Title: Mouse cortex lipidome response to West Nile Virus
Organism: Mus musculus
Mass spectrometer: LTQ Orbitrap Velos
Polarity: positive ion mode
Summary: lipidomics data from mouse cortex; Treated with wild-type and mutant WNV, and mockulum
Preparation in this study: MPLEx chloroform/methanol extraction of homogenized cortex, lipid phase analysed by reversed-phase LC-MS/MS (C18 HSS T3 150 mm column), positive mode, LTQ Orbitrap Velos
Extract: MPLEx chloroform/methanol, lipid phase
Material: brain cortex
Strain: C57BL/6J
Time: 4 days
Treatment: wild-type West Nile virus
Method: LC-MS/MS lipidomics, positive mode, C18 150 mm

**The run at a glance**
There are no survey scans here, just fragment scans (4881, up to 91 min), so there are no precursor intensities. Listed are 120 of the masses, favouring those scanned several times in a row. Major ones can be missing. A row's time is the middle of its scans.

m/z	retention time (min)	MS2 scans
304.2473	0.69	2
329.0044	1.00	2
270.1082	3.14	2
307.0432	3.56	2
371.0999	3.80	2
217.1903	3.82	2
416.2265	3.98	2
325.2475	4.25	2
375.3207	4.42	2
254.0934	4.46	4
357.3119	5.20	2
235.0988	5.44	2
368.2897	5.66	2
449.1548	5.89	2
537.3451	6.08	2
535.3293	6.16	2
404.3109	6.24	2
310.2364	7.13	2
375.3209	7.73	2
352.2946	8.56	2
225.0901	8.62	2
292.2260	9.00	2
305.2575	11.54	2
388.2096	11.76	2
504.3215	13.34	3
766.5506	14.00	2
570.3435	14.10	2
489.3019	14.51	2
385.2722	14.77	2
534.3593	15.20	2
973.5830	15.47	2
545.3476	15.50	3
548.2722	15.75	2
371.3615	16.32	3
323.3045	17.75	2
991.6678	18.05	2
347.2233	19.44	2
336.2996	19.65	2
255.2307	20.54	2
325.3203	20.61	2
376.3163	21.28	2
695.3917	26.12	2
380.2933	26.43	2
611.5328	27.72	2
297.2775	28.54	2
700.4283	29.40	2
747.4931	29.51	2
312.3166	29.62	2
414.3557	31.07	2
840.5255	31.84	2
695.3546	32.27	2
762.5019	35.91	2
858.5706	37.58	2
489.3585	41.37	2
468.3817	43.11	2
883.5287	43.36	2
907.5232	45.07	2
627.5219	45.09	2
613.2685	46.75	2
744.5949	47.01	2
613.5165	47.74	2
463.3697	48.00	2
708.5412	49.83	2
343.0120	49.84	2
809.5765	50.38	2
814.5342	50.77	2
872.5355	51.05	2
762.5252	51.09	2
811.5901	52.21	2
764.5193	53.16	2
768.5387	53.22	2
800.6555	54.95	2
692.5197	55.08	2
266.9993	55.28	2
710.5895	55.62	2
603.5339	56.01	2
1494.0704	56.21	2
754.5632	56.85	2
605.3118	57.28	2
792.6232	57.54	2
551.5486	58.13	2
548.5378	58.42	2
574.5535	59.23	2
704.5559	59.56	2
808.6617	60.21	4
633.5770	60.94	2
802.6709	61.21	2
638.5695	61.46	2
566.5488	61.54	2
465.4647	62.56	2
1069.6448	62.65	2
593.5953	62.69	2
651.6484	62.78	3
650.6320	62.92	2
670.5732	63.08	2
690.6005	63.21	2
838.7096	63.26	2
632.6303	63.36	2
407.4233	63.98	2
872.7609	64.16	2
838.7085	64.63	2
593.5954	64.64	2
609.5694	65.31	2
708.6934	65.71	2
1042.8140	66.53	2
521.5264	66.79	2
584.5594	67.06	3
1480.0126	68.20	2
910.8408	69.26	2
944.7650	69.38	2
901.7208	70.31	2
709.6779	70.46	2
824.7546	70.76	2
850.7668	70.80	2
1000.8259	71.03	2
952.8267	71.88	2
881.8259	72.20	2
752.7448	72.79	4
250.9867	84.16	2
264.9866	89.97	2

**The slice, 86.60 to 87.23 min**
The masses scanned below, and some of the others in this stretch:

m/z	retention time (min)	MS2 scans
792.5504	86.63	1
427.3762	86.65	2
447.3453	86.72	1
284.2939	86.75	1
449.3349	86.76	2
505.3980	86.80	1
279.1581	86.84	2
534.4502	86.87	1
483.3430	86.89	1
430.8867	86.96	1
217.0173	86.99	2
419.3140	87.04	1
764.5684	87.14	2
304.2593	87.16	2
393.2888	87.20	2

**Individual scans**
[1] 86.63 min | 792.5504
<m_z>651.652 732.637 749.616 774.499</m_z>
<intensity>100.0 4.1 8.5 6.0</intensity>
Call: Tentative composition C45H79NO8P+. Much of the strong signal is not assigned to this ion.

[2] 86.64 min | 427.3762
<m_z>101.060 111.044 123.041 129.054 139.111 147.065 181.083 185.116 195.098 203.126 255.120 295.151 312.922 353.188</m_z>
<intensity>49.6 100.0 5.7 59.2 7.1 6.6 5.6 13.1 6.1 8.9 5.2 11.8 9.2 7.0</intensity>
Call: Likely formula C26H50O4 ([M+H]+, ion C26H51O4+).
Possible structures for C26H50O4 [M+H]+ (probability): 21% bis(8-methylnonyl) hexanedioate, CC(C)CCCCCCCOC(=O)CCCCC(=O)OCCCCCCCC(C)C; 8% didecyl hexanedioate, CCCCCCCCCCOC(=O)CCCCC(=O)OCCCCCCCCCC; 3% bis(5-methyl-2-propan-2-ylhexyl) hexanedioate, CC(C)CCC(COC(=O)CCCCC(=O)OCC(CCC(C)C)C(C)C)C(C)C; 68% something else
Assigned peaks: m/z 101.060 C5H9O2+; m/z 111.044 C6H7O2+; m/z 129.054 C6H9O3+; m/z 139.111 C9H15O+; m/z 147.065 C6H11O4+; m/z 185.116 C10H17O3+; m/z 203.126 C10H19O4+

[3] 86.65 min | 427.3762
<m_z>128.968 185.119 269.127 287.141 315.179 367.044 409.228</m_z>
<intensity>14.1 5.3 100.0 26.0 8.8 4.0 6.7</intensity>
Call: Composition C26H51O4+; not identified further. This scan alone may not settle the call. Much of the strong signal is not assigned to this ion.

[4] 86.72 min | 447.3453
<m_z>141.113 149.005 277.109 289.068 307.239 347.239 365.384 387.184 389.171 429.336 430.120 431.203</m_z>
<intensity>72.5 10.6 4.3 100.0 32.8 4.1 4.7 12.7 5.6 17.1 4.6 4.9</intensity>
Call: Tentative composition C28H47O4+. Much of the strong signal is not assigned to this ion.

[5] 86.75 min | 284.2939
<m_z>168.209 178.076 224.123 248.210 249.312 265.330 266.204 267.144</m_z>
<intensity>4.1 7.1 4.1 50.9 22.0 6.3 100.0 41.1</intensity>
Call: Tentative composition C18H38NO+.

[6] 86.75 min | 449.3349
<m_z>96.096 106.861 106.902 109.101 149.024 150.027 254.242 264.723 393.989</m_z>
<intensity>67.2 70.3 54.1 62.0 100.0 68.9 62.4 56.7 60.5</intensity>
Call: Tentative composition C26H45N2O4+. This scan alone may not settle the call.

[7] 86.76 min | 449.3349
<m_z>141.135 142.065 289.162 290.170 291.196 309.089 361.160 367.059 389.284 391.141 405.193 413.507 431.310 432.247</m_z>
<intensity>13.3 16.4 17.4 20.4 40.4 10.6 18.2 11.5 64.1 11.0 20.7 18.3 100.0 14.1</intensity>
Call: Tentative composition C26H45N2O4+. This scan alone may not settle the call.

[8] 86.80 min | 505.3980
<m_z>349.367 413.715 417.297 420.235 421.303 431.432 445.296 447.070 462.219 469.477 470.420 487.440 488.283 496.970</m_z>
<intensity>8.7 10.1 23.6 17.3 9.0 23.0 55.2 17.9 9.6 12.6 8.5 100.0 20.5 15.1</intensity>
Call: Tentative composition C30H53N2O4+. This scan alone may not settle the call.

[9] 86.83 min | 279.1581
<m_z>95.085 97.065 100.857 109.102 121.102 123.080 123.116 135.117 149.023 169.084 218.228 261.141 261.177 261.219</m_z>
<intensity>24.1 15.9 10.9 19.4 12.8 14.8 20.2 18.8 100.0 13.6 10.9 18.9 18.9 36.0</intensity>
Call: Likely formula C16H22O4 ([M+H]+, ion C16H23O4+). This scan alone may not settle the call.
Assigned peaks: m/z 95.085 C7H11+; m/z 97.065 C6H9O+; m/z 109.102 C8H13+; m/z 121.102 C9H13+; m/z 123.080 C8H11O+; m/z 123.116 C9H15+; m/z 135.117 C10H15+; m/z 149.023 C8H5O3+

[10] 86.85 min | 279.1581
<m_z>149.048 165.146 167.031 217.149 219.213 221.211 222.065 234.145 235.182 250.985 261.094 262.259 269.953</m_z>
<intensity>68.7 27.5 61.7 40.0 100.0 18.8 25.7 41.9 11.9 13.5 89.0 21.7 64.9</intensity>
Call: Composition C16H23O4+; not identified further. This scan alone may not settle the call. Much of the strong signal is not assigned to this ion.

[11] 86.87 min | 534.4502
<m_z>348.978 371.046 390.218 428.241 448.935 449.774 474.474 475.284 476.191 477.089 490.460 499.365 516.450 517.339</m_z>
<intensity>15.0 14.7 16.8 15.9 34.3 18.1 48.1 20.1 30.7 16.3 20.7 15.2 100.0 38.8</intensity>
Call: Tentative composition C33H60NO4+. This scan alone may not settle the call.

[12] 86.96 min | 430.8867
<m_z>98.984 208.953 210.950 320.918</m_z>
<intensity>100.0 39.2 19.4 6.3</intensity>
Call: Reads as inorganic or metal-containing ion.

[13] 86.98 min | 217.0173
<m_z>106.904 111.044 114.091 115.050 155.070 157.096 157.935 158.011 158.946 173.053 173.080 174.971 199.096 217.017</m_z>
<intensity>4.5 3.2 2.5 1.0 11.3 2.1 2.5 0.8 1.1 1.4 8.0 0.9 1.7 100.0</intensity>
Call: Low-mass fragments fit 111.044 C6H7O2+. No confident formula. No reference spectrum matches.

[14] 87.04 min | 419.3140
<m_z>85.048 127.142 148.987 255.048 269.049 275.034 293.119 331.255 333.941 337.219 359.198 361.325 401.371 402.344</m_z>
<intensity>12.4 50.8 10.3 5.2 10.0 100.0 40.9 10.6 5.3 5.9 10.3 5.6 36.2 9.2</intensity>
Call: Tentative composition C26H43O4+. This scan alone may not settle the call. Much of the strong signal is not assigned to this ion.

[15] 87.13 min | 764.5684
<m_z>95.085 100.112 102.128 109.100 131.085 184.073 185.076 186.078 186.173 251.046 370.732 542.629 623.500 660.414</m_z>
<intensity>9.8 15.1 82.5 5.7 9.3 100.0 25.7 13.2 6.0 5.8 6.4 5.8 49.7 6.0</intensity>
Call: Low-mass fragments fit 131.085 C10H11+, 109.100 C8H13+, 102.128 C6H16N+, 100.112 C6H14N+, 95.085 C7H11+. No confident formula. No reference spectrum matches.

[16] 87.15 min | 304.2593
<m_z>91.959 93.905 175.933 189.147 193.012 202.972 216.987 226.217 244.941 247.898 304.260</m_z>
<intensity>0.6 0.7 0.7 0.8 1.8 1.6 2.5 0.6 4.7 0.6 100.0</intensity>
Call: Composition C18H35NNaO+; not identified further. This ion alone may not settle the call.

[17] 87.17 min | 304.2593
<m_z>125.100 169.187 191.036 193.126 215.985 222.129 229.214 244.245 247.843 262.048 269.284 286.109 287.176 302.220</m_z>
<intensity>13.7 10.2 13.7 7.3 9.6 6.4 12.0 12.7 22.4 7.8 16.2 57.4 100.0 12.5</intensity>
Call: Composition C18H35NNaO+; not identified further. This ion alone may not settle the call. Much of the strong signal is not assigned to this ion.

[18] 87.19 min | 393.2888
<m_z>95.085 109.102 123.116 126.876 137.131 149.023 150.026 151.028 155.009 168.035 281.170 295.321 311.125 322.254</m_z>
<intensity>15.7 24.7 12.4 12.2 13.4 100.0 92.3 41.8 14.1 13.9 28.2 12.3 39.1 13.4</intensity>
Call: Low-mass fragments fit 123.116 C9H15+, 95.085 C7H11+. No confident formula. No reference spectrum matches.

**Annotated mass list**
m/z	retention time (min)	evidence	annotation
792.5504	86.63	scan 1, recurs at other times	tentatively C45H79NO8P+ (the spectrum may be mixed) (perhaps background, or a peak's tail)
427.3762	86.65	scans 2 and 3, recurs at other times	probably C26H50O4 [M+H]+ (perhaps background, or a peak's tail)
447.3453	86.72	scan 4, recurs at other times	tentatively C28H47O4+ (the spectrum may be mixed) (perhaps background, or a peak's tail)
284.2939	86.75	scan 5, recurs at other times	tentatively C18H38NO+ (perhaps background, or a peak's tail)
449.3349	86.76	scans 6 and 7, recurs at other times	tentatively C26H45N2O4+ (perhaps background, or a peak's tail)
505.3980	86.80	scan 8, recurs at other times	tentatively C30H53N2O4+ (perhaps background, or a peak's tail)
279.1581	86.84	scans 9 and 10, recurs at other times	probably C16H22O4 [M+H]+ (perhaps background, or a peak's tail)
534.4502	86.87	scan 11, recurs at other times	tentatively C33H60NO4+ (perhaps background, or a peak's tail)
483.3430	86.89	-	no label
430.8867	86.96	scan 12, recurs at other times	probably an inorganic or metal-containing ion (perhaps background, or a peak's tail)
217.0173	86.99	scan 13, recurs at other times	no label (perhaps background, or a peak's tail)
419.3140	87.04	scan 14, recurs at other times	tentatively C26H43O4+ (the spectrum may be mixed) (perhaps background, or a peak's tail)
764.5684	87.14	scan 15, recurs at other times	no label (perhaps background, or a peak's tail)
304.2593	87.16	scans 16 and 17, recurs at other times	probably C18H35NNaO+ (perhaps background, or a peak's tail)
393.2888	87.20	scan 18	no label